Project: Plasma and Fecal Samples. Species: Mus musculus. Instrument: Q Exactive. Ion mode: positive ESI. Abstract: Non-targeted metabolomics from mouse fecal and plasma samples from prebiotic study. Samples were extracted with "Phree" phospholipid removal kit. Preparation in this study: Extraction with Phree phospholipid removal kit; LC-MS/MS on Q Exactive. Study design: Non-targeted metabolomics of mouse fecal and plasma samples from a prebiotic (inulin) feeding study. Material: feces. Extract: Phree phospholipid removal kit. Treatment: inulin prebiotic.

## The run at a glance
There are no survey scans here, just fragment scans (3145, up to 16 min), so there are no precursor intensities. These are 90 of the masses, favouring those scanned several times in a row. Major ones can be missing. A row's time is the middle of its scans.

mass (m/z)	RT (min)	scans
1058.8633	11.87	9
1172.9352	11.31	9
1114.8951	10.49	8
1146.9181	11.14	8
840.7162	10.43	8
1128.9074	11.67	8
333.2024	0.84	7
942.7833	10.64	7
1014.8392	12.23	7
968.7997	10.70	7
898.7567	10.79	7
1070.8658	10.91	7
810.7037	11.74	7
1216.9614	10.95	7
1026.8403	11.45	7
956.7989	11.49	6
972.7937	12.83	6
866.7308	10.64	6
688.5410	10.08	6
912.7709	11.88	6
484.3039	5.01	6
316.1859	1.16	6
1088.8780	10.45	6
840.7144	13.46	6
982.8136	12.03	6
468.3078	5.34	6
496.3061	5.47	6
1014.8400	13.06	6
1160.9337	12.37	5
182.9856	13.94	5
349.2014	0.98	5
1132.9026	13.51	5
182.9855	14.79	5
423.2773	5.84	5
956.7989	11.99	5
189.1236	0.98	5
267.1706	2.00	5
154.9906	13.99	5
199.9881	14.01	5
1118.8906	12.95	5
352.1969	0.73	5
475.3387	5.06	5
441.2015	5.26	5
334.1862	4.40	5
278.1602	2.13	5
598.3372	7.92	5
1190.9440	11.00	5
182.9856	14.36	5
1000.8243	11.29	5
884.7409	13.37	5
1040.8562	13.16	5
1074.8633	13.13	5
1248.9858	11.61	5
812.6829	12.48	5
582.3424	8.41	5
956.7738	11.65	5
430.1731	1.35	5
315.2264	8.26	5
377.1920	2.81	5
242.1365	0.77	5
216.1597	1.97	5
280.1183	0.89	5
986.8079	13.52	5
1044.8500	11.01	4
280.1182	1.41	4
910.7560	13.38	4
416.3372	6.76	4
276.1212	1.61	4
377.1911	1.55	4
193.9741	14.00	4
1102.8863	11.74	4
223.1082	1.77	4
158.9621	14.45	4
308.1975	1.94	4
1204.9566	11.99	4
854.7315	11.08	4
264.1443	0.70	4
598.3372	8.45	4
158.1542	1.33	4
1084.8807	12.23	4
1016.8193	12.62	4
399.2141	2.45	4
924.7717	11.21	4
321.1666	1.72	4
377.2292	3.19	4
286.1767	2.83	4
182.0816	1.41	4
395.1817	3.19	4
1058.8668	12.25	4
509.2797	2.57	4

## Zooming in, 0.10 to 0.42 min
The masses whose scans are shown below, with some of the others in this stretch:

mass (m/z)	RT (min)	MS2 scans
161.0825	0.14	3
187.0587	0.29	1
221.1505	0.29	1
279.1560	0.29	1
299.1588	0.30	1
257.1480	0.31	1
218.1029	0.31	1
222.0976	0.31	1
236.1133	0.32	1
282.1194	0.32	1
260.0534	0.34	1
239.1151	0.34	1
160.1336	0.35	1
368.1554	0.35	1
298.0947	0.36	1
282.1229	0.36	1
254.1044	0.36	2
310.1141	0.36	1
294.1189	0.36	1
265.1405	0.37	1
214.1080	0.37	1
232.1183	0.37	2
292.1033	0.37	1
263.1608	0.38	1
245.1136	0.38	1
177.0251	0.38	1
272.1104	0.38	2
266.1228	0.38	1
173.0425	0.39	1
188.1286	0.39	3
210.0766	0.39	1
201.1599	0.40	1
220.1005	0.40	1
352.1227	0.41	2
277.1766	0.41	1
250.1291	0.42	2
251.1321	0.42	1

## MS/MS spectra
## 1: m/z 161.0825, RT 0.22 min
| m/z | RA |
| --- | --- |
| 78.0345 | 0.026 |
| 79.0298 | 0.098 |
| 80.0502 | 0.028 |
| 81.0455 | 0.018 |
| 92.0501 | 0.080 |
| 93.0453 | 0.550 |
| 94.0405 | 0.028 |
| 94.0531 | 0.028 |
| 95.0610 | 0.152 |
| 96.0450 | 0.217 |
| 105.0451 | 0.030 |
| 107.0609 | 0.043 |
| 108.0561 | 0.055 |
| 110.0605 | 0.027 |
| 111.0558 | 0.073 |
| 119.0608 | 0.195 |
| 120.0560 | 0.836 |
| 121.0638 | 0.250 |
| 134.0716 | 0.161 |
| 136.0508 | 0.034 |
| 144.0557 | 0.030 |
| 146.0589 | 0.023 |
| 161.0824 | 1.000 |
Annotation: Composition C8H9N4+; not identified further. (p = 1.00).
Annotated peaks:
  79.0298 C4H3N2+ (C4H6N2 lost)
  92.0501 C6H6N+ (C2H3N3 lost)
  93.0453 C5H5N2+ (C3H4N2 lost)
  95.0610 C5H7N2+ (C3H2N2 lost)
  107.0609 C6H7N2+ (C2H2N2 lost)
  108.0561 C5H6N3+ (C3H3N lost)
  119.0608 C7H7N2+ (CH2N2 lost)
  120.0560 C6H6N3+ (C2H3N lost)
  121.0638 C6H7N3+•
  134.0716 C7H8N3+ (HCN lost)
  161.0824 precursor

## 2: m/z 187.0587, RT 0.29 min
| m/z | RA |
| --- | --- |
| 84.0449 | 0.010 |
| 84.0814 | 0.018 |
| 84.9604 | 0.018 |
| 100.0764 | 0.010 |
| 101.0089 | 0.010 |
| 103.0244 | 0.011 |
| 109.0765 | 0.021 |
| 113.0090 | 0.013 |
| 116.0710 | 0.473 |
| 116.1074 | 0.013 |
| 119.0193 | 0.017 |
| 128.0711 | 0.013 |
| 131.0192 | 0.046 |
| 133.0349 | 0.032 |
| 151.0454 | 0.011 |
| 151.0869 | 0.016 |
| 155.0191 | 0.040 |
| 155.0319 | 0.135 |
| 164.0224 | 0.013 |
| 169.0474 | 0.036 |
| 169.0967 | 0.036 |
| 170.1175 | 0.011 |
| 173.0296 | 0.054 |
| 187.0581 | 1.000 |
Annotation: Reads as inorganic or metal-containing ion. This scan alone may not settle the call. (p = 0.59)

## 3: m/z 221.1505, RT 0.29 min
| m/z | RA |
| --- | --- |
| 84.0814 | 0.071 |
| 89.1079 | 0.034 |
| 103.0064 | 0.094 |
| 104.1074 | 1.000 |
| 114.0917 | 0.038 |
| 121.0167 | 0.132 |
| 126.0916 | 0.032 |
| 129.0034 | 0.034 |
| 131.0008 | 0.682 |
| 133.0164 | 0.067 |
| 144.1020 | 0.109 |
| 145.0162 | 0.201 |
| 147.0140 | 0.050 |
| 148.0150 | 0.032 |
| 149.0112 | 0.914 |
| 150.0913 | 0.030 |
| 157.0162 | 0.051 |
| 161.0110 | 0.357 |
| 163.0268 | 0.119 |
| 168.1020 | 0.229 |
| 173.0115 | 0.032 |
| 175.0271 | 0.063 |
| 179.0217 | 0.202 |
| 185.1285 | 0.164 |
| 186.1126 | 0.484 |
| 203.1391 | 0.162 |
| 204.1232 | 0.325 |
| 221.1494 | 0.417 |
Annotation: Composition C9H21N2O4+; not identified further. This scan alone may not settle the call.

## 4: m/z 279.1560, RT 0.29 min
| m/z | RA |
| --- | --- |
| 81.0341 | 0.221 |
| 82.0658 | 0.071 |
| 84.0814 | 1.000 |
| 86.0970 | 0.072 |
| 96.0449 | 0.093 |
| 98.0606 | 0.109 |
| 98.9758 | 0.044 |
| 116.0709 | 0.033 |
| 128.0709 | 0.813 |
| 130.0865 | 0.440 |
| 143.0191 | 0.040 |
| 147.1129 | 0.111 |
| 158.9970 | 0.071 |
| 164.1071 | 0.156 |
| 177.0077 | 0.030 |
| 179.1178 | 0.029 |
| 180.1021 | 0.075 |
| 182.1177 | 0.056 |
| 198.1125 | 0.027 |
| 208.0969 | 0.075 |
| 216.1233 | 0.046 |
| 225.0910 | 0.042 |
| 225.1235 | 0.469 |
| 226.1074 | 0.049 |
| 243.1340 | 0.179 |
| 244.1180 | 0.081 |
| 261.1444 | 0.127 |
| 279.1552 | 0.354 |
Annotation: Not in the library, but it fragments like fructosyl-lysine (NC(CCCCNCC(=O)C(O)C(O)C(O)CO)C(=O)O) offset by -30.0106 = -CH2O. That gives C11H22N2O6 ([M+H]+). Treat the relationship as a lead only.
Annotated peaks:
  81.0341 C5H5O+
  82.0658 C5H8N+
  84.0814 C5H10N+
  86.0970 C5H12N+
  96.0449 C5H6NO+
  98.0606 C5H8NO+
  116.0709 C5H10NO2+
  128.0709 C6H10NO2+
  130.0865 C6H12NO2+
  147.1129 C6H15N2O2+
  164.1071 C10H14NO+
  179.1178 C10H15N2O+
  180.1021 C10H14NO2+
  182.1177 C10H16NO2+
  198.1125 C10H16NO3+
  208.0969 C11H14NO3+
  225.1235 C11H17N2O3+ (3 H2O lost)
  243.1340 C11H19N2O4+ (2 H2O lost)
  261.1444 C11H21N2O5+ (H2O lost)
  279.1552 precursor

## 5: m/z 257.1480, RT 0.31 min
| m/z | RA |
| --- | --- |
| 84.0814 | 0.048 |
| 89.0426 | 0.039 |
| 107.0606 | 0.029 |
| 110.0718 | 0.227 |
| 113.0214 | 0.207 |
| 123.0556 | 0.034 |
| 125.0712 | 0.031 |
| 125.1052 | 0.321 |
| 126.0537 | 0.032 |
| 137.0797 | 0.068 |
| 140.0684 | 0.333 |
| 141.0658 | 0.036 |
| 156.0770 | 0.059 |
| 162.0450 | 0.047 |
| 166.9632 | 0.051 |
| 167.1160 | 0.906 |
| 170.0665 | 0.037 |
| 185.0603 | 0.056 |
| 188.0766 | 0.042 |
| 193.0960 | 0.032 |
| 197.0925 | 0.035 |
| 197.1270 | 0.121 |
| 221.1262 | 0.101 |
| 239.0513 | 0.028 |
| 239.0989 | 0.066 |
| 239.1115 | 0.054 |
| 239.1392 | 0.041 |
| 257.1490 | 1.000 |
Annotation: Likely formula C10H22N2O4 ([M+Na]+, ion C10H22N2NaO4+). (p = 0.88).
Annotated peaks:
  84.0814 C5H10N+
  113.0214 C3H6NaO3+
  125.1052 C5H14N2Na+
  140.0684 C5H11NNaO2+
  141.0658 C6H9N2O2+
  167.1160 C7H16N2NaO+ (C3H6O3 lost)
  197.1270 C8H18N2NaO2+ (C2H4O2 lost)
  257.1490 precursor

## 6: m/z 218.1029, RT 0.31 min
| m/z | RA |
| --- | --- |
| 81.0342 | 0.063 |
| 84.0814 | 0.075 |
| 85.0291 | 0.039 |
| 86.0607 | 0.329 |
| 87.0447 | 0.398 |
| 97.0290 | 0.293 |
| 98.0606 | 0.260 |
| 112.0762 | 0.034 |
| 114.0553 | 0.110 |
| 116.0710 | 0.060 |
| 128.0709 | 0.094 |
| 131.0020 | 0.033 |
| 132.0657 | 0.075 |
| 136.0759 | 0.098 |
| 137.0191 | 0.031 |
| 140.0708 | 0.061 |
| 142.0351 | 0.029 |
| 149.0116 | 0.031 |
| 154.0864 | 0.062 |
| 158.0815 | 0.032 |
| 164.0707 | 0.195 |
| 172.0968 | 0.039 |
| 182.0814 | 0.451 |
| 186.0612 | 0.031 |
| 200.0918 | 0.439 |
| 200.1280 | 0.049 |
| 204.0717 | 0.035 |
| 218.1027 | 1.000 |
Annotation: Composition C9H16NO5+; not identified further. (p = 0.92).
Annotated peaks:
  81.0342 C5H5O+
  84.0814 C5H10N+
  85.0291 C4H5O2+
  86.0607 C4H8NO+
  87.0447 C4H7O2+
  97.0290 C5H5O2+
  98.0606 C5H8NO+
  112.0762 C6H10NO+
  114.0553 C5H8NO2+
  116.0710 C5H10NO2+
  128.0709 C6H10NO2+ (C3H6O3 lost)
  132.0657 C5H10NO3+ (C4H6O2 lost)
  136.0759 C8H10NO+
  140.0708 C7H10NO2+ (C2H6O3 lost)
  154.0864 C8H12NO2+ (CH2O2 + H2O lost)
  158.0815 C7H12NO3+ (C2H4O2 lost)
  164.0707 C9H10NO2+ (3 H2O lost)
  172.0968 C8H14NO3+ (CH2O2 lost)
  182.0814 C9H12NO3+ (2 H2O lost)
  200.0918 C9H14NO4+ (H2O lost)
  218.1027 precursor

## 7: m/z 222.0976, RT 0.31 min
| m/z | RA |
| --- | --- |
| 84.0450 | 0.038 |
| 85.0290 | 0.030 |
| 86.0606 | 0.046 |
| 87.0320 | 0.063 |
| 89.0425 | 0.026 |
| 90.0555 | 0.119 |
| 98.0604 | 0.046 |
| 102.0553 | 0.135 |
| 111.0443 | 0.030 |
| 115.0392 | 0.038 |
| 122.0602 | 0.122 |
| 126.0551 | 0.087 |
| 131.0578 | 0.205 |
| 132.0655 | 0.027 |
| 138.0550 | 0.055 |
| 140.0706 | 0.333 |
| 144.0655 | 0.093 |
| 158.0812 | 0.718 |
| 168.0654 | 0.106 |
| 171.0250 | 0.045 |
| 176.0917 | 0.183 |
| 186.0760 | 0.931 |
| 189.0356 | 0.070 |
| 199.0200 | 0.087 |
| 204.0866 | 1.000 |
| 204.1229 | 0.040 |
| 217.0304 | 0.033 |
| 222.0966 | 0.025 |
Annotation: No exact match. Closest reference: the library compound, CC(NC(C=O)C(O)C(O)C(O)CO)C(=O)O ([M+H]+ 252.1078), shifted by -30.0106 (-CH2O). Likely C8H15NO6, observed as [M+H]+. Treat the relationship as a lead only.
Annotated peaks:
  84.0450 C4H6NO+
  85.0290 C4H5O2+
  86.0606 C4H8NO+
  90.0555 C3H8NO2+
  98.0604 C5H8NO+
  102.0553 C4H8NO2+
  122.0602 C7H8NO+
  126.0551 C6H8NO2+
  132.0655 C5H10NO3+ (C3H6O3 lost)
  138.0550 C7H8NO2+
  140.0706 C7H10NO2+
  144.0655 C6H10NO3+ (C2H6O3 lost)
  158.0812 C7H12NO3+ (CH2O2 + H2O lost)
  168.0654 C8H10NO3+ (3 H2O lost)
  186.0760 C8H12NO4+ (2 H2O lost)
  204.0866 C8H14NO5+ (H2O lost)
  222.0966 precursor

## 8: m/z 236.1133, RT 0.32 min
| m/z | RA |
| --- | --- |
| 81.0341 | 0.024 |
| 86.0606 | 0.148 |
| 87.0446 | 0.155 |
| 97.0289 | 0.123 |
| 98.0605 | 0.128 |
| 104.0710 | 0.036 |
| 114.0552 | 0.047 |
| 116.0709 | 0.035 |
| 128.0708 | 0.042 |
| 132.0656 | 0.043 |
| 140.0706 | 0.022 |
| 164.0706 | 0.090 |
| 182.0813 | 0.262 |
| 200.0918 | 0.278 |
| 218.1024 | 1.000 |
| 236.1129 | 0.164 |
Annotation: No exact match. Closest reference: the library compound, CC(CO)NC(C=O)C(O)C(O)C(O)CO ([M+H]+ 238.1285), shifted by -2.0157 (-H2). That gives C9H17NO6 ([M+H]+). Most simply two fewer hydrogens (one more ring or double bond), position undetermined. The link is tentative.
Annotated peaks:
  86.0606 C4H8NO+
  97.0289 C5H5O2+
  98.0605 C5H8NO+
  114.0552 C5H8NO2+
  116.0709 C5H10NO2+
  128.0708 C6H10NO2+
  140.0706 C7H10NO2+
  164.0706 C9H10NO2+
  182.0813 C9H12NO3+ (3 H2O lost)
  200.0918 C9H14NO4+ (2 H2O lost)
  218.1024 C9H16NO5+ (H2O lost)
  236.1129 precursor

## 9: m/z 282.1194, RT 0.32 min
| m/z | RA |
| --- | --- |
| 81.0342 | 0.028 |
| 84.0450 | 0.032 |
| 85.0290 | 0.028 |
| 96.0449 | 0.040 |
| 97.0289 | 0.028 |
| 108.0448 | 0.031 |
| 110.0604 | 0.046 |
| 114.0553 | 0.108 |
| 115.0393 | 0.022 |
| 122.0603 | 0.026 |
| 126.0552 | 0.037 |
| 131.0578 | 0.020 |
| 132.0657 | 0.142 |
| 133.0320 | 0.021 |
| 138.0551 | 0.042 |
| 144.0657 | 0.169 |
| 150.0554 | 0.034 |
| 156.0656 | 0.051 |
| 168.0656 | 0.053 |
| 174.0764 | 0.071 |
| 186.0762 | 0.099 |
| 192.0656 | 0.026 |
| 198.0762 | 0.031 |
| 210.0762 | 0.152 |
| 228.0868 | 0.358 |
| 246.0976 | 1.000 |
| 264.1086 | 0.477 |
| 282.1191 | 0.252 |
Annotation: Likely formula C10H19NO8 ([M+H]+, ion C10H20NO8+). (p = 0.98).
Annotated peaks:
  110.0604 C6H8NO+
  114.0553 C5H8NO2+
  132.0657 C5H10NO3+
  138.0551 C7H8NO2+
  144.0657 C6H10NO3+
  156.0656 C7H10NO3+
  168.0656 C8H10NO3+
  174.0764 C7H12NO4+
  186.0762 C8H12NO4+
  210.0762 C10H12NO4+
  228.0868 C10H14NO5+ (3 H2O lost)
  246.0976 C10H16NO6+ (2 H2O lost)
  264.1086 C10H18NO7+ (H2O lost)
  282.1191 precursor

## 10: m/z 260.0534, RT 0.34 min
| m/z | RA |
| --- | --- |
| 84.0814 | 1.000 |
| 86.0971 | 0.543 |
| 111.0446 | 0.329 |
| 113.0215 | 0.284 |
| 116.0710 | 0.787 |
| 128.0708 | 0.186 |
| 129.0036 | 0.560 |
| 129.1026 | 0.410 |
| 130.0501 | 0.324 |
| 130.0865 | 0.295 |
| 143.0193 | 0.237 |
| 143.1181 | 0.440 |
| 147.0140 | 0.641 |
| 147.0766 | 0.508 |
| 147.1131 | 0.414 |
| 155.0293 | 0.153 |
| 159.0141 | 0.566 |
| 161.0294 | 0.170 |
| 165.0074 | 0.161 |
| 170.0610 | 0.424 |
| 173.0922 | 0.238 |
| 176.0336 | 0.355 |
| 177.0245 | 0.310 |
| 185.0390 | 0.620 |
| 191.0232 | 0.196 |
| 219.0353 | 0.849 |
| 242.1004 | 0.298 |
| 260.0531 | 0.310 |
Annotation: Appears at about the same time as scan 7, and together they fit one molecule, C8H15NO6, as [M+H]+ there and [M+K]+ here. The ion is then C8H15KNO6+.

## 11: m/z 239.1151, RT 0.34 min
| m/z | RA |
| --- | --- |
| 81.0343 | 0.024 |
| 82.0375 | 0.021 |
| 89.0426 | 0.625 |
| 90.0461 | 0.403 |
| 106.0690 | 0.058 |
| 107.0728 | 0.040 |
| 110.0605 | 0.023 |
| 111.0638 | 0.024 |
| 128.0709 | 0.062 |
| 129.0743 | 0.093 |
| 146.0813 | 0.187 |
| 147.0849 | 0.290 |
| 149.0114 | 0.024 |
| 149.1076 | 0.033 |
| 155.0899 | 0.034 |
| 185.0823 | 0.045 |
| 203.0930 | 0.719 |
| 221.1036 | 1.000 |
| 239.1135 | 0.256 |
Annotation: Composition C9H20NO4S+; not identified further. What was isolated is the M+1 isotope of that ion.

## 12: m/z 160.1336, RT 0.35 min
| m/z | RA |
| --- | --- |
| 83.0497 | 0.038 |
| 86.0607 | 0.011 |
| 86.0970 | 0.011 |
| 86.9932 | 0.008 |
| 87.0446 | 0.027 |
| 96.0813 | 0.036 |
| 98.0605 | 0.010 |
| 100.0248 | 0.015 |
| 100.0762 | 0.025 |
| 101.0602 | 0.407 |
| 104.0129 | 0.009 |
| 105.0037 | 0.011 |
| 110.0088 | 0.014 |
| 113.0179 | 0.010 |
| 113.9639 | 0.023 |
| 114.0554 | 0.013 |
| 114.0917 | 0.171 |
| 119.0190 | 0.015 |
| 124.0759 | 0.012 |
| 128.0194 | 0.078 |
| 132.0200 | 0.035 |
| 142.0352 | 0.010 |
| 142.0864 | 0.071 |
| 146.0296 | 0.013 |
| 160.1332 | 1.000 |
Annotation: Composition C8H18NO2+; not identified further. (p = 0.99).
Annotated peaks:
  83.0497 C5H7O+
  87.0446 C4H7O2+ (C4H11N lost)
  96.0813 C6H10N+
  100.0762 C5H10NO+ (C3H8O lost)
  101.0602 C5H9O2+ (C3H9N lost)
  114.0917 C6H12NO+ (C2H6O lost)
  160.1332 precursor

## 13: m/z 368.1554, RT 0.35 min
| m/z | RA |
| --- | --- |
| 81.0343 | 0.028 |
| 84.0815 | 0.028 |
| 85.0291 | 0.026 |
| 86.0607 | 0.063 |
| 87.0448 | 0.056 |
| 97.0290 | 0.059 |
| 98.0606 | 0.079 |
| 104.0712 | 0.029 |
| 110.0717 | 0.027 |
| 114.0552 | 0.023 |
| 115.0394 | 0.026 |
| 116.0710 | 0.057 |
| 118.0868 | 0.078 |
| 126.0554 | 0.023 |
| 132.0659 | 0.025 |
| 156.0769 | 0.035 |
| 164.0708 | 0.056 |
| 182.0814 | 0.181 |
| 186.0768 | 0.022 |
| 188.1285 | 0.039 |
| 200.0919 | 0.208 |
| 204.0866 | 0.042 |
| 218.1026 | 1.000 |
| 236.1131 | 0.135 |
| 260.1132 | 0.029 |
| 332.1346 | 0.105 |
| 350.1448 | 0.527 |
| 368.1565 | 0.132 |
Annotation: Composition C14H26NO10+; not identified further. (p = 0.95).
Annotated peaks:
  86.0607 C4H8NO+
  87.0448 C4H7O2+
  97.0290 C5H5O2+
  98.0606 C5H8NO+
  116.0710 C5H10NO2+
  118.0868 C5H12NO2+
  164.0708 C9H10NO2+
  182.0814 C9H12NO3+
  200.0919 C9H14NO4+
  204.0866 C8H14NO5+
  218.1026 C9H16NO5+
  236.1131 C9H18NO6+
  332.1346 C14H22NO8+ (2 H2O lost)
  350.1448 C14H24NO9+ (H2O lost)
  368.1565 precursor

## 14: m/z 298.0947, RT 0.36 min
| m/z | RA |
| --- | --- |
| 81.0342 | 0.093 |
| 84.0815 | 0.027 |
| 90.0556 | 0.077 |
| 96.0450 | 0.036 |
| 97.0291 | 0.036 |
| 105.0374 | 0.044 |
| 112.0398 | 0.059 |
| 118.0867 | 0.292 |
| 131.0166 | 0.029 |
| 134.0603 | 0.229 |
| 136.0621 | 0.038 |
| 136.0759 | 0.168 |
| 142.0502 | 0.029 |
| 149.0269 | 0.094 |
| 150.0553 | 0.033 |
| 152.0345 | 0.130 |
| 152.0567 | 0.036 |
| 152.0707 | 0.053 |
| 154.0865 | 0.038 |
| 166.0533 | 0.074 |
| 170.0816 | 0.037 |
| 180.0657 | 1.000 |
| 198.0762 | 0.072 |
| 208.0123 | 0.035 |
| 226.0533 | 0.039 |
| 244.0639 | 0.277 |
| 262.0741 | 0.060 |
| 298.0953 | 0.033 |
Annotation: Likely formula C10H19NO7S ([M+H]+, ion C10H20NO7S+). (p = 0.74). Likely class: Carboxylic acids and derivatives.
Annotated peaks:
  81.0342 C5H5O+
  90.0556 C3H8NO2+
  105.0374 C4H9OS+
  112.0398 C5H6NO2+
  118.0867 C5H12NO2+
  134.0603 C8H8NO+
  136.0759 C8H10NO+
  149.0269 C5H9O3S+
  152.0345 C7H6NO3+
  152.0707 C8H10NO2+
  166.0533 C5H12NO3S+
  180.0657 C9H10NO3+
  198.0762 C9H12NO4+
  244.0639 C10H14NO4S+ (3 H2O lost)
  262.0741 C10H16NO5S+ (2 H2O lost)
  298.0953 precursor

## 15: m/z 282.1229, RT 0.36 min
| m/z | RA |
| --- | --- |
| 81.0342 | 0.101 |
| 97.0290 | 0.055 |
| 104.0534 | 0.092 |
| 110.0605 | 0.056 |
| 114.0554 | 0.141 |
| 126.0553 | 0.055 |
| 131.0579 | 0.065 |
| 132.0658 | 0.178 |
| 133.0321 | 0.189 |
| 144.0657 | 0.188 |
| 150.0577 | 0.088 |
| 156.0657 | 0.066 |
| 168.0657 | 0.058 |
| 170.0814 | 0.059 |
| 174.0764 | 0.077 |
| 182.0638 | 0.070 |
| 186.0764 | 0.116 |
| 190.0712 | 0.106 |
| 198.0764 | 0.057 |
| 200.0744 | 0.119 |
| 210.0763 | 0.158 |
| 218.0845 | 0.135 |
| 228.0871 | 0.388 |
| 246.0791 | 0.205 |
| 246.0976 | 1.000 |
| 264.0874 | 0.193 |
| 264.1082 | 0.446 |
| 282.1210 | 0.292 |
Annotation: Fragments with one fitting formula: 144.0657 C6H10NO3+, 132.0658 C5H10NO3+, 126.0553 C6H8NO2+, 114.0554 C5H8NO2+, 110.0605 C6H8NO+, 97.0290 C5H5O2+, 81.0342 C5H5O+.

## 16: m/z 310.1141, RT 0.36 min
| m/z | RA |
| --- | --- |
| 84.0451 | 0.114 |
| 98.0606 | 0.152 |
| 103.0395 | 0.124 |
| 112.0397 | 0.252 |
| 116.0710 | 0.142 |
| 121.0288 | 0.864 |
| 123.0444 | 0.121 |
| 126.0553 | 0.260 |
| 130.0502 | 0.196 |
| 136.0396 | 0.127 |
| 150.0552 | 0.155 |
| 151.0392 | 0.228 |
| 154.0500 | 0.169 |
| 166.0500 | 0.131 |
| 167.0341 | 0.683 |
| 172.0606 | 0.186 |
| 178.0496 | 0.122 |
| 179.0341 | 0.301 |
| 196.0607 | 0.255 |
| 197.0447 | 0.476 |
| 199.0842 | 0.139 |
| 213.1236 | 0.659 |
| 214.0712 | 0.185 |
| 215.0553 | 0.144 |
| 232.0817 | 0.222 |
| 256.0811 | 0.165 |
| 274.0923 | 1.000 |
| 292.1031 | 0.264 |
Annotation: C11H19NO9, seen as [M+H]+. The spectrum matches N-acetylneuraminate, CC(O)=NC1C(O)CC(O)(C(=O)O)OC1C(O)C(O)CO (MSI level 2). Could also be Aceneuramic acid (CC(=O)NC(C(O)CC(=O)C(=O)O)C(O)C(O)C(O)CO). Belongs to Organic oxygen compounds / Organooxygen compounds.
Annotated peaks:
  84.0451 C4H6NO+
  103.0395 C4H7O3+
  112.0397 C5H6NO2+
  121.0288 C7H5O2+
  123.0444 C7H7O2+
  126.0553 C6H8NO2+
  130.0502 C5H8NO3+
  136.0396 C7H6NO2+
  150.0552 C8H8NO2+
  151.0392 C8H7O3+
  154.0500 C7H8NO3+
  166.0500 C8H8NO3+
  167.0341 C8H7O4+
  172.0606 C7H10NO4+
  178.0496 C9H8NO3+
  179.0341 C9H7O4+
  196.0607 C9H10NO4+
  197.0447 C9H9O5+
  214.0712 C9H12NO5+
  215.0553 C9H11O6+
  232.0817 C9H14NO6+ (C2H6O3 lost)
  256.0811 C11H14NO6+ (3 H2O lost)
  274.0923 C11H16NO7+ (2 H2O lost)
  292.1031 C11H18NO8+ (H2O lost)

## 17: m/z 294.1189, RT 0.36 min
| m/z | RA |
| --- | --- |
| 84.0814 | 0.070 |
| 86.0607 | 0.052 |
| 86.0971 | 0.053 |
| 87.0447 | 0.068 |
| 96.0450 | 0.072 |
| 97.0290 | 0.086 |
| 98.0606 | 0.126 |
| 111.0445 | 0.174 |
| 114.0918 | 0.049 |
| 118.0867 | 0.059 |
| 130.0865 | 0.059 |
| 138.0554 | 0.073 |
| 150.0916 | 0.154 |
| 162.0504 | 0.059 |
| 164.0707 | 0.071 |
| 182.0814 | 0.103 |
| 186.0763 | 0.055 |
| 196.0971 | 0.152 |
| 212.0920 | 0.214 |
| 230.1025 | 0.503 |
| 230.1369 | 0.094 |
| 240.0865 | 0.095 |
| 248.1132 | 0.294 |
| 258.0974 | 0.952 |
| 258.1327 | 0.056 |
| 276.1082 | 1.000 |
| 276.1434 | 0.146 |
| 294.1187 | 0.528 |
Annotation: Likely formula C11H19NO8 ([M+H]+, ion C11H20NO8+). (p = 0.95). Likely class: Carboxylic acids and derivatives.
Annotated peaks:
  84.0814 C5H10N+
  86.0607 C4H8NO+
  86.0971 C5H12N+
  87.0447 C4H7O2+
  96.0450 C5H6NO+
  97.0290 C5H5O2+
  98.0606 C5H8NO+
  111.0445 C6H7O2+
  114.0918 C6H12NO+
  118.0867 C5H12NO2+
  130.0865 C6H12NO2+
  138.0554 C7H8NO2+
  150.0916 C9H12NO+
  164.0707 C9H10NO2+
  182.0814 C9H12NO3+
  186.0763 C8H12NO4+
  196.0971 C10H14NO3+
  212.0920 C10H14NO4+
  230.1025 C10H16NO5+ (CH2O2 + H2O lost)
  240.0865 C11H14NO5+ (3 H2O lost)
  248.1132 C10H18NO6+ (CH2O2 lost)
  258.0974 C11H16NO6+ (2 H2O lost)
  276.1082 C11H18NO7+ (H2O lost)
  294.1187 precursor
Candidates for C11H19NO8 [M+H]+, with the chance of each:
  13% CC(C)C(NC(=O)C1OC(O)C(O)C(O)C1O)C(=O)O (in silico)
  87% other

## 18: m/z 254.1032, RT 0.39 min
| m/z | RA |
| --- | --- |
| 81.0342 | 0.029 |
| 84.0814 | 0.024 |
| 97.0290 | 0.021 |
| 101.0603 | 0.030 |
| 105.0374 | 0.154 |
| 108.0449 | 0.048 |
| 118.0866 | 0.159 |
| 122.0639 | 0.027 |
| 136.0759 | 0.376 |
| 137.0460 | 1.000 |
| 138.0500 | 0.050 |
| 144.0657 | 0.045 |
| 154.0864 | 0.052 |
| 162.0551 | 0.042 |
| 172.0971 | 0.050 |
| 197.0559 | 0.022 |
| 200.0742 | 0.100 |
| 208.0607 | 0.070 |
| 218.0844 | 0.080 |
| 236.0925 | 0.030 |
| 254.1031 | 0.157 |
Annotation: Fragments with one fitting formula: 137.0460 C5H5N4O+, 136.0759 C8H10NO+, 118.0866 C5H12NO2+. Commonly read as 136.0759 (tyrosine immonium), though other structures fit.

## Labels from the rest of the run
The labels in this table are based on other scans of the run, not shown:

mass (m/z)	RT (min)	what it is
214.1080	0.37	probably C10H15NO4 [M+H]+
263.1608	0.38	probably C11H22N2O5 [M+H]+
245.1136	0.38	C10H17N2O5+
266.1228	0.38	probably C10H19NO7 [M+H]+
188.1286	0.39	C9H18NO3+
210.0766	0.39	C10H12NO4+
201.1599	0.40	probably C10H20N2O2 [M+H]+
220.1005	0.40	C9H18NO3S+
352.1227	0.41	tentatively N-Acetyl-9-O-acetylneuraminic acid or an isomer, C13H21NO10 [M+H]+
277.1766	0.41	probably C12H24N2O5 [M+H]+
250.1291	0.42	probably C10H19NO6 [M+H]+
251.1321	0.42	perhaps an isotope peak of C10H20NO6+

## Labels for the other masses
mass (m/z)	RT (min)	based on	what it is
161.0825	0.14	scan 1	C8H9N4+
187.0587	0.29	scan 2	probably an inorganic or metal-containing ion
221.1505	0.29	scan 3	probably C9H21N2O4+
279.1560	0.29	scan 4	probably C11H22N2O6 [M+H]+
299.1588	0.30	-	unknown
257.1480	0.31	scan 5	probably C10H22N2O4 [M+Na]+
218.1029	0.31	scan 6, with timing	probably [M+H-H2O]+ of the molecule that gives 236.1133 (C9H17NO6)
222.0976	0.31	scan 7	probably C8H15NO6 [M+H]+
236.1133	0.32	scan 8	probably C9H17NO6 [M+H]+
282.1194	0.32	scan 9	probably C10H19NO8 [M+H]+
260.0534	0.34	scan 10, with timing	probably [M+K]+ of the molecule that gives 222.0976 (C8H15NO6)
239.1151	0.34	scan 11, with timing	probably [M+K]+ of the molecule that gives 201.1599 (C10H20N2O2)
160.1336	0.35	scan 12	C8H18NO2+
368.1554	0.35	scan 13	C14H26NO10+
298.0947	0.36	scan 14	probably C10H19NO7S [M+H]+
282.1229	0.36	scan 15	unknown
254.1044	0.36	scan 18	unknown
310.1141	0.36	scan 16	putatively N-acetylneuraminate or an isomer, C11H19NO9 [M+H]+
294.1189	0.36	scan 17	probably C11H19NO8 [M+H]+
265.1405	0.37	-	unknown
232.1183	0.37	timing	probably [M+H-H2O]+ of the molecule that gives 250.1291 (C10H19NO6)
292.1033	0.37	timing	probably [M+H-H2O]+ of the molecule that gives 310.1141 (putatively N-acetylneuraminate or an isomer)
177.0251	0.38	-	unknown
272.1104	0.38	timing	probably [M+Na]+ of the molecule that gives 250.1291 (C10H19NO6)
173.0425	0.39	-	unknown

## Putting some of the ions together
- At 0.31 min, 2 masses probably come from one molecule, C8H15NO6: 222.0976 [M+H]+ and 260.0534 [M+K]+.
- At 0.32 min, 2 masses probably come from one molecule, C9H17NO6: 236.1133 [M+H]+ and 218.1029 [M+H-H2O]+.
- At 0.36 min, 2 masses probably come from one molecule, putatively N-acetylneuraminate or an isomer (C11H19NO9): 310.1141 [M+H]+ and 292.1033 [M+H-H2O]+.
- At 0.40 min, 2 masses probably come from one molecule, C10H20N2O2: 201.1599 [M+H]+ and 239.1151 [M+K]+.
- At 0.42 min, 3 masses probably come from one molecule, C10H19NO6: 250.1291 [M+H]+, 272.1104 [M+Na]+ and 232.1183 [M+H-H2O]+.